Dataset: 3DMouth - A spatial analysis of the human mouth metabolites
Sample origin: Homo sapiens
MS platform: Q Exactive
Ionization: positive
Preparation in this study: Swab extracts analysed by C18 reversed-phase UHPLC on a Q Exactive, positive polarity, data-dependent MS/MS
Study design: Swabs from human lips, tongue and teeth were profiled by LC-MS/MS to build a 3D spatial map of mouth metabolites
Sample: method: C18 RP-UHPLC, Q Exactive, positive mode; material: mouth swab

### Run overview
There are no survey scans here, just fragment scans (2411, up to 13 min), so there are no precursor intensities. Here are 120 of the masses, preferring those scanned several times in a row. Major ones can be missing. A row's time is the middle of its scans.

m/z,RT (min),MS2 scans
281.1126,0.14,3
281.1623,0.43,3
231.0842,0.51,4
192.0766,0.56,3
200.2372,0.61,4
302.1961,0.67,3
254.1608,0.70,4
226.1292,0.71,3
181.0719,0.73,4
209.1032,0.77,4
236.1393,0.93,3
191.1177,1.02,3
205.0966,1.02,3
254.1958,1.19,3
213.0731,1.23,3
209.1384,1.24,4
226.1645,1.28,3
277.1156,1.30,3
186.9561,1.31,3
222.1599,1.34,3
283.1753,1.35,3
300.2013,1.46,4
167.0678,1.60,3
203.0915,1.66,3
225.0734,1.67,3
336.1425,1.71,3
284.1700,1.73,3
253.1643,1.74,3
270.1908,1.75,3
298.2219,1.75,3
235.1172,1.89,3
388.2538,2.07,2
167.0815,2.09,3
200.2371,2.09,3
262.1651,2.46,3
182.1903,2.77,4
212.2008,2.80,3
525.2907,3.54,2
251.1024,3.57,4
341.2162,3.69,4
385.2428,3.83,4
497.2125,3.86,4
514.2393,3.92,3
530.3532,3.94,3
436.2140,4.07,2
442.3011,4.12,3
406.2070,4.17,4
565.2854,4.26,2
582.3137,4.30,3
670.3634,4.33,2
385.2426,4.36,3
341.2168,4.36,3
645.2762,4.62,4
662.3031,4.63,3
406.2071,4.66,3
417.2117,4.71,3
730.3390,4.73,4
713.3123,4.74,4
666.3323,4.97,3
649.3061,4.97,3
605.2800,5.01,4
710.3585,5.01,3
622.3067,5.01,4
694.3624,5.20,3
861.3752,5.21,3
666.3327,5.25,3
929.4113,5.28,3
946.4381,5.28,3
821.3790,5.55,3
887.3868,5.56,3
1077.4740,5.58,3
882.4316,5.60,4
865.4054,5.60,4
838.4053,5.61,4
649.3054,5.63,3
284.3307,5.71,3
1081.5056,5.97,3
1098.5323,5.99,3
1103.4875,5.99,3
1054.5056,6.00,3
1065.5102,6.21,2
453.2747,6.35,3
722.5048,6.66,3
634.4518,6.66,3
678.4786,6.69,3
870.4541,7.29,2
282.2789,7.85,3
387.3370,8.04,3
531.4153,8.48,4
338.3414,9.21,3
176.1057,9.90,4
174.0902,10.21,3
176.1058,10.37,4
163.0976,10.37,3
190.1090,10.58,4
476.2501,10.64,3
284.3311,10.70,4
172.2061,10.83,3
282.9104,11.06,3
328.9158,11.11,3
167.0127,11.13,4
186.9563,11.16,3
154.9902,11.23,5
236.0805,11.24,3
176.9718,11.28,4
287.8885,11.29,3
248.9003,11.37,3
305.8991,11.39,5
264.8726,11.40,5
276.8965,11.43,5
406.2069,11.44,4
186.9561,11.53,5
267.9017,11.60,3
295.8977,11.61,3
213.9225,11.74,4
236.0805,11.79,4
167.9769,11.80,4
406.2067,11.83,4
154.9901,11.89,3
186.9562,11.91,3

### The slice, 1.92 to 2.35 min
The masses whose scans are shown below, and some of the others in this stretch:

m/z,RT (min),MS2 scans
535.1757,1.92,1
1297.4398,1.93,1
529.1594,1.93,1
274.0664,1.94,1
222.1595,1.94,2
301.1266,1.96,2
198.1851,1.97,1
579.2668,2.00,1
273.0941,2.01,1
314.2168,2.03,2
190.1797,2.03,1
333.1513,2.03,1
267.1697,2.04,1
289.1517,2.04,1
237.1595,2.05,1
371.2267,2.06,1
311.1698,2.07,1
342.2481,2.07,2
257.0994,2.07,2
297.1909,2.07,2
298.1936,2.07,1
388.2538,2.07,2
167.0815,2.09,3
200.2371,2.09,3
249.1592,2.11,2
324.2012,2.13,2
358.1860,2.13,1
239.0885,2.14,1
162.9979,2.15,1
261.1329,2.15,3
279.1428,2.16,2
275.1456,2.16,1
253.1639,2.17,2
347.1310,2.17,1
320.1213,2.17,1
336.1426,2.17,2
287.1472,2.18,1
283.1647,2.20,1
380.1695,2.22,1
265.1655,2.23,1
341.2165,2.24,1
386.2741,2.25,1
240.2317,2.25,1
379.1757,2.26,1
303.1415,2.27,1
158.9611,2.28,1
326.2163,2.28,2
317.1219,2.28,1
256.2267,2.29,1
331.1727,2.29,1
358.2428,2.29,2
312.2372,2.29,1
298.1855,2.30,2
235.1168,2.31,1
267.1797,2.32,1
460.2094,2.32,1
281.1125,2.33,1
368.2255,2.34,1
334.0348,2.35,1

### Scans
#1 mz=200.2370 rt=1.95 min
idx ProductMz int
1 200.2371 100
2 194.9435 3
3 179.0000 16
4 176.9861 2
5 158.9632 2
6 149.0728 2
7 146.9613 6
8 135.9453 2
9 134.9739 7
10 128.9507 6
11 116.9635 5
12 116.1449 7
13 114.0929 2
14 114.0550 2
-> Tentative composition C13H30N+.

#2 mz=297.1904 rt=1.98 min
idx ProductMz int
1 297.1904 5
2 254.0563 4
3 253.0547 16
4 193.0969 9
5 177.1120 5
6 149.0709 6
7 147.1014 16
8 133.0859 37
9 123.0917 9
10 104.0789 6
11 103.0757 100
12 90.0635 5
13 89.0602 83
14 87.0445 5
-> [M+H]+ of C13H28O7; a weak lead is hexaethylene glycol monomethyl ether, COCCOCCOCCOCCOCCOCCO or something close to it. Class: Organooxygen compounds.
Chance of each structure for C13H28O7 [M+H]+:
- hexaethylene glycol monomethyl ether, COCCOCCOCCOCCOCCOCCO 0.45
- none of these 0.55
Peaks:
- 87.0445: C4H7O2+
- 89.0602: C4H9O2+
- 103.0757: C5H11O2+
- 147.1014: C7H15O3+
- 177.1120: C8H17O4+
- 297.1904: precursor

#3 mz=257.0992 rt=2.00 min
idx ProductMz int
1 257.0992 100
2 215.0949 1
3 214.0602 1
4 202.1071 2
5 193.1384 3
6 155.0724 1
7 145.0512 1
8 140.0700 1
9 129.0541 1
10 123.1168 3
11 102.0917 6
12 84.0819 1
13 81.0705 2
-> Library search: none. No formula scored well. Fragments with one fitting formula: 81.0705 C6H9+.

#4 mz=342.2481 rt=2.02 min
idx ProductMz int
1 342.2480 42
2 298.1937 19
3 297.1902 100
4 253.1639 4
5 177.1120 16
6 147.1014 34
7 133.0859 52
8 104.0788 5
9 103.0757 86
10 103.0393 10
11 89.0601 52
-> Likely formula C15H32O7 ([M+NH4]+, ion C15H36NO7+). This scan alone may not settle the call.
Peaks:
- 89.0601: C4H9O2+
- 103.0393: C4H7O3+
- 103.0757: C5H11O2+
- 147.1014: C7H15O3+
- 177.1120: C8H17O4+
- 253.1639: C11H25O6+ loss of C4H11NO
- 297.1902: C13H29O7+ loss of C2H7N
- 342.2480: precursor

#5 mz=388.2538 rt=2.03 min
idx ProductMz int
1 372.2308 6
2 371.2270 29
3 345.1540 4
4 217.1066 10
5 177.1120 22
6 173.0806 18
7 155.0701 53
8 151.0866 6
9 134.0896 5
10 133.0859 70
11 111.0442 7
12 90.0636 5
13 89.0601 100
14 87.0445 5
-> [M+NH4]+ of C16H34O9; best candidate, uncertain: Octaethylene glycol, OCCOCCOCCOCCOCCOCCOCCOCCO. Class: Organooxygen compounds.
Chance of each structure for C16H34O9 [M+NH4]+:
- Octaethylene glycol, OCCOCCOCCOCCOCCOCCOCCOCCO 0.54
- none of these 0.46
Peaks:
- 87.0445: C4H7O2+
- 89.0601: C4H9O2+
- 111.0442: C6H7O2+
- 173.0806: C8H13O4+
- 177.1120: C8H17O4+
- 371.2270: C16H35O9+ loss of NH3

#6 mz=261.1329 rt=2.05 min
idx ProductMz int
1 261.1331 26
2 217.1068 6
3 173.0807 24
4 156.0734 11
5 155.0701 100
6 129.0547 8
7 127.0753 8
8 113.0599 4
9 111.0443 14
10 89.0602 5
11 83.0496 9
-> Probably not a sample metabolite as such: magnesium adduct ion, MgC12H19N3O2+.

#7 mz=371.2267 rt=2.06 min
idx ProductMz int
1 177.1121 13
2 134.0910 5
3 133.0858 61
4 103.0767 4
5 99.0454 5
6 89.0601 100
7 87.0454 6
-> Comes out with scan 5, and together they fit one molecule, C16H34O9, as [M+NH4]+ there and [M+H]+ here. [M+H]+ of C16H34O9: Octaethylene glycol, OCCOCCOCCOCCOCCOCCOCCOCCO. Class: Organooxygen compounds.
Chance of each structure for C16H34O9 [M+H]+:
- Octaethylene glycol, OCCOCCOCCOCCOCCOCCOCCOCCO 0.91
- none of these 0.09
Peaks:
- 87.0454: C4H7O2+
- 89.0601: C4H9O2+ (piece *CCOCCO)
- 99.0454: C5H7O2+
- 103.0767: C5H11O2+
- 177.1121: C8H17O4+ (piece *CCOCCOCCOCCO)

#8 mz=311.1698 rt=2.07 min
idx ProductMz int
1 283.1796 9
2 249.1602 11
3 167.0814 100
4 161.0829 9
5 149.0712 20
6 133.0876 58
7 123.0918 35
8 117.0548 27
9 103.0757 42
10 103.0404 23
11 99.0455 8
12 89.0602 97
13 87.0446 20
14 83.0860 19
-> Tentative composition C13H27O8+.
Peaks:
- 83.0860: C6H11+
- 87.0446: C4H7O2+
- 89.0602: C4H9O2+
- 99.0455: C5H7O2+
- 103.0404: C4H7O3+
- 103.0757: C5H11O2+
- 117.0548: C5H9O3+
- 161.0829: C7H13O4+

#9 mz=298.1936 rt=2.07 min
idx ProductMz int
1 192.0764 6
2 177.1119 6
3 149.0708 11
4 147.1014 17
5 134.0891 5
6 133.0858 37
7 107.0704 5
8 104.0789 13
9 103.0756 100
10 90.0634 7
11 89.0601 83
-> Likely formula C13H28O7 ([M+H]+, ion C13H29O7+). What was isolated is the M+1 isotope of that ion.

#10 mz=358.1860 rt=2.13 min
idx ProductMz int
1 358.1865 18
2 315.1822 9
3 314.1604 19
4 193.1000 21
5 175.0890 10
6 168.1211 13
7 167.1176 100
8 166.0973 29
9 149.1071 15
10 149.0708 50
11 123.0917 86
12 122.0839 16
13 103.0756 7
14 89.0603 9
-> Likely formula C18H23N5O3 ([M+H]+, ion C18H24N5O3+).
Peaks:
- 103.0756: C5H11O2+
- 123.0917: C7H11N2+
- 149.0708: C8H9N2O+
- 149.1071: C9H13N2+
- 166.0973: C8H12N3O+
- 167.1176: C9H15N2O+
- 193.1000: C15H13+
- 314.1604: C16H20N5O2+ loss of C2H4O
- 315.1822: C17H23N4O2+ loss of HNCO
- 358.1865: precursor

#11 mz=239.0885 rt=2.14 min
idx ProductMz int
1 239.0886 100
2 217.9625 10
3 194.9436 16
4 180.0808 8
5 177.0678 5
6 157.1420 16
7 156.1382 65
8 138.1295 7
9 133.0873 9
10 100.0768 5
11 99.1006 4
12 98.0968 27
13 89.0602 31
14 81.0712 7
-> Ion formula C10H16NaO5+; adduct and structure open. Another ion of the same compound would help confirm this.

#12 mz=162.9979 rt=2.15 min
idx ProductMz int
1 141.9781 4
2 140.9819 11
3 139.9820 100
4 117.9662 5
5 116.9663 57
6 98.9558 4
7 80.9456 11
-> Reads as inorganic or metal-containing ion.

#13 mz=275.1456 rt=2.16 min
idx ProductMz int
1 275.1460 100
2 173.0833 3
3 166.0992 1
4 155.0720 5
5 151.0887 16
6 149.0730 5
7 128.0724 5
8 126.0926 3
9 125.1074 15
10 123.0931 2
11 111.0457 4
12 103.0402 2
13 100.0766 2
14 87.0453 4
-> Ion formula C11H24NaO6+; adduct and structure open. Another ion of the same compound would help confirm this.

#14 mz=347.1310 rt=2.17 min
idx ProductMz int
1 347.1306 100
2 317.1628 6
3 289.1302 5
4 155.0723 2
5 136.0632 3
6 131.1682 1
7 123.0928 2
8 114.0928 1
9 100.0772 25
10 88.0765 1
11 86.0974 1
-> Ion formula C13H24NaO9+; adduct and structure open. Another ion of the same compound would help confirm this.

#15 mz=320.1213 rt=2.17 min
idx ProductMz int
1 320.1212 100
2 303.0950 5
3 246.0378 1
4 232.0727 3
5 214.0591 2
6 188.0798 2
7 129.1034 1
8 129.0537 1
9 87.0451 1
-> Tentative composition C13H19N3NaO5+.
Peaks:
- 87.0451: C4H7O2+
- 129.1034: C6H13N2O+
- 188.0798: C8H11N3NaO+
- 214.0591: C9H9N3NaO2+
- 232.0727: C11H10N3O3+
- 246.0378: C10H9NNaO5+ loss of C3H10N2
- 303.0950: C13H16N2NaO5+ loss of NH3
- 320.1212: precursor

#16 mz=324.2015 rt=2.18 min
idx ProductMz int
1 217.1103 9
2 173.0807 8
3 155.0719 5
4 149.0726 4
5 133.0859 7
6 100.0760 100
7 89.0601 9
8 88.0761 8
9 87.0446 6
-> Ion formula C14H30NO7+; adduct and structure open. This scan alone may not settle the call.
Peaks:
- 87.0446: C4H7O2+
- 89.0601: C4H9O2+
- 173.0807: C8H13O4+

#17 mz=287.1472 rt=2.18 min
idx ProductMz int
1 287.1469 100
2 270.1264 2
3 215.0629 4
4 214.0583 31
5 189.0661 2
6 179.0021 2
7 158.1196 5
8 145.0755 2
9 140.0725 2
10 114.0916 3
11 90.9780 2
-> Tentative composition C13H20N4NaO2+. Another ion of the same compound would help confirm this.
Peaks:
- 90.9780: C3NaO2+
- 114.0916: C6H12NO+
- 140.0725: C7H10NO2+
- 189.0661: C10H9N2O2+
- 214.0583: C9H9N3NaO2+ loss of C4H11N
- 287.1469: precursor

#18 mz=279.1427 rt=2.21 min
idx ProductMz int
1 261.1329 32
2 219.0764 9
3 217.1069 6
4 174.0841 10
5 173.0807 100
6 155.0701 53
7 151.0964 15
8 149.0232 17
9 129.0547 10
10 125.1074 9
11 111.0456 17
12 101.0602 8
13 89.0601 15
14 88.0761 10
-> [M+H]+ of C12H22O7; a weak lead is O=C(CCCCC(=O)OCCOCCO)OCCO or something close to it.
Chance of each structure for C12H22O7 [M+H]+:
- O=C(CCCCC(=O)OCCOCCO)OCCO 0.27
- 6-[2-[2-(2-hydroxyethoxy)ethoxy]ethoxy]-6-oxohexanoic acid, O=C(O)CCCCC(=O)OCCOCCOCCO 0.03
- none of these 0.70
Peaks:
- 89.0601: C4H9O2+
- 101.0602: C5H9O2+
- 111.0456: C6H7O2+
- 129.0547: C6H9O3+
- 149.0232: C8H5O3+
- 151.0964: C6H15O4+
- 173.0807: C8H13O4+
- 217.1069: C10H17O5+ loss of C2H6O2
- 261.1329: C12H21O6+ loss of H2O

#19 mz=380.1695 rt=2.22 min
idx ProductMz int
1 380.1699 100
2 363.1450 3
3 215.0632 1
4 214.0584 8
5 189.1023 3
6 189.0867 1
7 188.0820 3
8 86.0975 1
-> Likely formula C18H23N5O3 ([M+Na]+, ion C18H23N5NaO3+). Another ion of the same compound would help confirm this.
Peaks:
- 86.0975: C5H12N+
- 188.0820: C10H10N3O+
- 214.0584: C9H9N3NaO2+
- 363.1450: C18H20N4NaO3+ loss of NH3
- 380.1699: precursor

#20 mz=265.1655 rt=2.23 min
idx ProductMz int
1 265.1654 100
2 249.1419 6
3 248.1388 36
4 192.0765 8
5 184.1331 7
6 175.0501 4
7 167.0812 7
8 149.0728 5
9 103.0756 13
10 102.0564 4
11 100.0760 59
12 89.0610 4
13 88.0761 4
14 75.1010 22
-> Likely formula C13H20N4O2 ([M+H]+, ion C13H21N4O2+).
Peaks:
- 88.0761: C4H10NO+
- 100.0760: C5H10NO+
- 102.0564: C4H8NO2+
- 103.0756: C5H11O2+
- 149.0728: C8H9N2O+
- 167.0812: C8H11N2O2+ loss of C5H10N2
- 184.1331: C10H18NO2+ loss of C3H3N3
- 192.0765: C9H10N3O2+ loss of C4H11N
- 248.1388: C13H18N3O2+ loss of NH3
- 265.1654: precursor

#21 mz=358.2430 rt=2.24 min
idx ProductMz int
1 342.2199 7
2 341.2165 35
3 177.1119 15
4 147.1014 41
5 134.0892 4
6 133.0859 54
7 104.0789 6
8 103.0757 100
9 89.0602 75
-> [M+NH4]+ of C15H32O8, probably COCCOCCOCCOCCOCCOCCOCCO. Class: Organooxygen compounds.
Chance of each structure for C15H32O8 [M+NH4]+:
- COCCOCCOCCOCCOCCOCCOCCO 0.76
- none of these 0.24
Peaks:
- 89.0602: C4H9O2+
- 103.0757: C5H11O2+ (piece *CCOCCOC)
- 147.1014: C7H15O3+ (piece *CCOCCOCCOC)
- 177.1119: C8H17O4+
- 341.2165: C15H33O8+ loss of NH3

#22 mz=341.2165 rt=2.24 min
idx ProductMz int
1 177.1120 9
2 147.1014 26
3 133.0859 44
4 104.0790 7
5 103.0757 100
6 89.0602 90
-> Appears at about the same time as scan 21, and together they fit one molecule, C15H32O8, as [M+NH4]+ there and [M+H]+ here. [M+H]+ of C15H32O8; a weak lead is COCCOCCOCCOCCOCCOCCOCCO or something close to it. Class: Organooxygen compounds.
Chance of each structure for C15H32O8 [M+H]+:
- COCCOCCOCCOCCOCCOCCOCCO 0.41
- none of these 0.59
Peaks:
- 89.0602: C4H9O2+
- 103.0757: C5H11O2+
- 147.1014: C7H15O3+
- 177.1120: C8H17O4+

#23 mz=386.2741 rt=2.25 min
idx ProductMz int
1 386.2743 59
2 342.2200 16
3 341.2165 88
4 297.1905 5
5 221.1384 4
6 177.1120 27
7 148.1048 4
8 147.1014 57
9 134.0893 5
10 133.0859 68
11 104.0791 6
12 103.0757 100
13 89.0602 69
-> Tentative composition C17H40NO8+.
Peaks:
- 89.0602: C4H9O2+
- 103.0757: C5H11O2+
- 147.1014: C7H15O3+
- 177.1120: C8H17O4+
- 297.1905: C13H29O7+ loss of C4H11NO
- 341.2165: C15H33O8+ loss of C2H7N
- 386.2743: precursor

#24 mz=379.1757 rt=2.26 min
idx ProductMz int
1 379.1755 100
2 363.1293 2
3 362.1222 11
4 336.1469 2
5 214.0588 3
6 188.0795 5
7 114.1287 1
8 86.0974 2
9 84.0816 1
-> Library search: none. No formula scored well. Fragments with one fitting formula: 114.1287 C7H16N+, 86.0974 C5H12N+, 84.0816 C5H10N+.

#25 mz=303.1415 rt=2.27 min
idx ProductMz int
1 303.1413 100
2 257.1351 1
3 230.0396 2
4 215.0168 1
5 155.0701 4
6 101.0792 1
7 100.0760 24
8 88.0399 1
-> Ion formula C12H24NaO7+; adduct and structure open. Another ion of the same compound would help confirm this.

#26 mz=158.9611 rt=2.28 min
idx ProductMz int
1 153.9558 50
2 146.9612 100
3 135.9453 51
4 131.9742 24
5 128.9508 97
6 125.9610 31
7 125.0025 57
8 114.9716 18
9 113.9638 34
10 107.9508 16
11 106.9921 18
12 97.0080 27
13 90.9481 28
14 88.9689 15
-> Reads as inorganic or metal-containing ion.

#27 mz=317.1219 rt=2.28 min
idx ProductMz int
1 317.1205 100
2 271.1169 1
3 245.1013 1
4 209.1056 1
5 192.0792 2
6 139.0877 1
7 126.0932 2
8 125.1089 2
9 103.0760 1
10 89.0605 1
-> Tentative composition C12H22NaO8+. This scan alone may not settle the call.

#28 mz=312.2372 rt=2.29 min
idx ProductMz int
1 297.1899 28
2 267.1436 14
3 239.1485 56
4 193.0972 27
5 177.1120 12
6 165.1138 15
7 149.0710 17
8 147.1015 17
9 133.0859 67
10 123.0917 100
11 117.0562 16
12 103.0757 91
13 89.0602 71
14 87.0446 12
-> Tentative composition C14H34NO6+. The call may need more than this one scan.
Peaks:
- 87.0446: C4H7O2+
- 89.0602: C4H9O2+
- 103.0757: C5H11O2+
- 117.0562: C5H9O3+
- 147.1015: C7H15O3+
- 165.1138: C7H17O4+
- 239.1485: C10H23O6+ loss of C4H11N

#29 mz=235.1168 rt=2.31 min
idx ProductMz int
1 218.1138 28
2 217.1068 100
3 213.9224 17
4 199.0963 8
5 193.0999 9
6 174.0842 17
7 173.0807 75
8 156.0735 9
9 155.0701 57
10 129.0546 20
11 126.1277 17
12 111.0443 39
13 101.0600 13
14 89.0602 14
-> [M+H]+ of C10H18O6; a weak lead is 6-[2-(2-hydroxyethoxy)ethoxy]-6-oxohexanoic acid, O=C(O)CCCCC(=O)OCCOCCO or something close to it.
Chance of each structure for C10H18O6 [M+H]+:
- 6-[2-(2-hydroxyethoxy)ethoxy]-6-oxohexanoic acid, O=C(O)CCCCC(=O)OCCOCCO 0.50
- bis(2-hydroxyethyl) hexanedioate, O=C(CCCCC(=O)OCCO)OCCO 0.18
- none of these 0.32
Peaks:
- 89.0602: C4H9O2+
- 101.0600: C5H9O2+
- 111.0443: C6H7O2+
- 129.0546: C6H9O3+
- 173.0807: C8H13O4+ loss of C2H6O2
- 199.0963: C10H15O4+ loss of 2 H2O
- 217.1068: C10H17O5+ loss of H2O

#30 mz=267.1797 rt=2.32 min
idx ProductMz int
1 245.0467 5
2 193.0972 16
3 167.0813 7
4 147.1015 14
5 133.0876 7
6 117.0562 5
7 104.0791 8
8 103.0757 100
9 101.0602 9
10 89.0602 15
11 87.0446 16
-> [M+H]+ of C12H26O6; best candidate, uncertain: 2,5,8,11,14,17-Hexaoxaoctadecane, COCCOCCOCCOCCOCCOC.
Chance of each structure for C12H26O6 [M+H]+:
- 2,5,8,11,14,17-Hexaoxaoctadecane, COCCOCCOCCOCCOCCOC 0.69
- none of these 0.31
Peaks:
- 87.0446: C4H7O2+
- 89.0602: C4H9O2+
- 101.0602: C5H9O2+
- 103.0757: C5H11O2+
- 117.0562: C5H9O3+
- 147.1015: C7H15O3+

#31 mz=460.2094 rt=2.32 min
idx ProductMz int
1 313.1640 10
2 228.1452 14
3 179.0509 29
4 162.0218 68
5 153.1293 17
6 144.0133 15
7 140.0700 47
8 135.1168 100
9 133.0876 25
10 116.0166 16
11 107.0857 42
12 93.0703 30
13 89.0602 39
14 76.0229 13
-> Likely formula C20H33N3O7S ([M+H]+, ion C20H34N3O7S+). Class: Carboxylic acids and derivatives.
Peaks:
- 76.0229: C2H6NS+
- 89.0602: C4H9O2+
- 93.0703: C7H9+
- 107.0857: C8H11+
- 116.0166: C4H6NOS+
- 135.1168: C10H15+
- 140.0700: C7H10NO2+
- 153.1293: C10H17O+
- 162.0218: C5H8NO3S+
- 179.0509: C13H7O+
- 313.1640: C16H25O6+

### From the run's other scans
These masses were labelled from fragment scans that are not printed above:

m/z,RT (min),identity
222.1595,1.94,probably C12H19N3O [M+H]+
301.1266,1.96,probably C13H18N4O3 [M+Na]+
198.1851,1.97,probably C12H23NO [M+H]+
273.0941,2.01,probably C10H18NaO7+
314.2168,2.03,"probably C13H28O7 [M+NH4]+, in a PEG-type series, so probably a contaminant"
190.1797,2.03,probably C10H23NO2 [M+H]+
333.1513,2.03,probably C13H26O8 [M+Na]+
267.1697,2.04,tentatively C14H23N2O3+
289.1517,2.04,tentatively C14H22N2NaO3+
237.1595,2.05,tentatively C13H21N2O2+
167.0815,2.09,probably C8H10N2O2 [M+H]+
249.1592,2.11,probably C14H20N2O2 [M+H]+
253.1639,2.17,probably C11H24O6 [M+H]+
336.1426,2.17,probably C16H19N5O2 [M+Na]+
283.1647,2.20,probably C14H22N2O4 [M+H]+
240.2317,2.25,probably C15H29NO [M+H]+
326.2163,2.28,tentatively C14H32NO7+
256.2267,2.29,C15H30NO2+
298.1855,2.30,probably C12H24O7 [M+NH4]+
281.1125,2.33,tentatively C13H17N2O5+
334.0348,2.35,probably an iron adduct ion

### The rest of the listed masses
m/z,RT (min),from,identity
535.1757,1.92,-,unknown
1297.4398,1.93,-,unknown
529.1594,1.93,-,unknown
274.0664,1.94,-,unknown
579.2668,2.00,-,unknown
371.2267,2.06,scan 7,"Octaethylene glycol, C16H34O9 [M+H]+, usually a lab contaminant"
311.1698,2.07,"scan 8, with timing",probably [M+H]+ of the molecule that gives 333.1513 (C13H26O8)
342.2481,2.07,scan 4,"probably C15H32O7 [M+NH4]+, in a PEG-type series, so probably a contaminant"
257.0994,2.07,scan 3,unknown
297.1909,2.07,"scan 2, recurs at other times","tentatively hexaethylene glycol monomethyl ether or an isomer, C13H28O7 [M+H]+, usually a lab contaminant (perhaps background, or a peak's tail)"
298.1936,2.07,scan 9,perhaps an isotope peak of C13H29O7+
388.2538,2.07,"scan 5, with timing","probably [M+NH4]+ of the molecule that gives 371.2267 (Octaethylene glycol), usually a lab contaminant"
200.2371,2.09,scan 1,tentatively C13H30N+
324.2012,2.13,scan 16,probably C14H30NO7+
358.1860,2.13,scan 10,probably C18H23N5O3 [M+H]+
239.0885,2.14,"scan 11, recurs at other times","probably C10H16NaO5+ (perhaps background, or a peak's tail)"
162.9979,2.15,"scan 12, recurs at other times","probably an inorganic or metal-containing ion (perhaps background, or a peak's tail)"
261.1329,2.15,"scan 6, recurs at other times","probably a magnesium adduct ion (perhaps background, or a peak's tail)"
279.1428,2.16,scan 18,"tentatively O=C(CCCCC(=O)OCCOCCO)OCCO or an isomer, C12H22O7 [M+H]+, usually a lab contaminant"
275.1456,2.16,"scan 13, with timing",probably [M+Na]+ of the molecule that gives 253.1639 (C11H24O6)
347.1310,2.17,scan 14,probably C13H24NaO9+
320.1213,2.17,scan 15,tentatively C13H19N3NaO5+
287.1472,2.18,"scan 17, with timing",probably [M+Na]+ of the molecule that gives 265.1655 (C13H20N4O2)
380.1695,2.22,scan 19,probably C18H23N5O3 [M+Na]+
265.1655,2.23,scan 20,probably C13H20N4O2 [M+H]+
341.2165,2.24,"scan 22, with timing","probably [M+H]+ of the molecule that gives 358.2428 (likely COCCOCCOCCOCCOCCOCCOCCO), usually a lab contaminant"
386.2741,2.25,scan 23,"tentatively C17H40NO8+, in a PEG-type series, so probably a contaminant"
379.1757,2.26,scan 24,unknown
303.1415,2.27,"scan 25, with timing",probably [M+Na]+ of the molecule that gives 298.1855 (C12H24O7)
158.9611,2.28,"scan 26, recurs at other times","probably an inorganic or metal-containing ion (perhaps background, or a peak's tail)"
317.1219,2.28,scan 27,tentatively C12H22NaO8+
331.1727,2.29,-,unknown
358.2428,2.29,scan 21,"likely COCCOCCOCCOCCOCCOCCOCCO, C15H32O8 [M+NH4]+, usually a lab contaminant"
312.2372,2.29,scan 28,tentatively C14H34NO6+
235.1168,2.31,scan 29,"tentatively 6-[2-(2-hydroxyethoxy)ethoxy]-6-oxohexanoic acid or an isomer, C10H18O6 [M+H]+, usually a lab contaminant"
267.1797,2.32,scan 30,"tentatively 2,5,8,11,14,17-Hexaoxaoctadecane, C12H26O6 [M+H]+, usually a lab contaminant"
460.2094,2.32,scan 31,probably C20H33N3O7S [M+H]+
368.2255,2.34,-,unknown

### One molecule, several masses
- At 2.03 min, 2 masses probably come from one molecule, C13H26O8: 333.1513 [M+Na]+ and 311.1698 [M+H]+.
- At 2.06 min, 2 masses probably come from one molecule, Octaethylene glycol (C16H34O9), usually a lab contaminant: 371.2267 [M+H]+ and 388.2538 [M+NH4]+.
- At 2.17 min, 2 masses probably come from one molecule, C11H24O6: 253.1639 [M+H]+ and 275.1456 [M+Na]+.
- At 2.23 min, 2 masses probably come from one molecule, C13H20N4O2: 265.1655 [M+H]+ and 287.1472 [M+Na]+.
- At 2.29 min, 2 masses probably come from one molecule, likely COCCOCCOCCOCCOCCOCCOCCO (C15H32O8), usually a lab contaminant: 358.2428 [M+NH4]+ and 341.2165 [M+H]+.
- At 2.30 min, 2 masses probably come from one molecule, C12H24O7: 298.1855 [M+NH4]+ and 303.1415 [M+Na]+.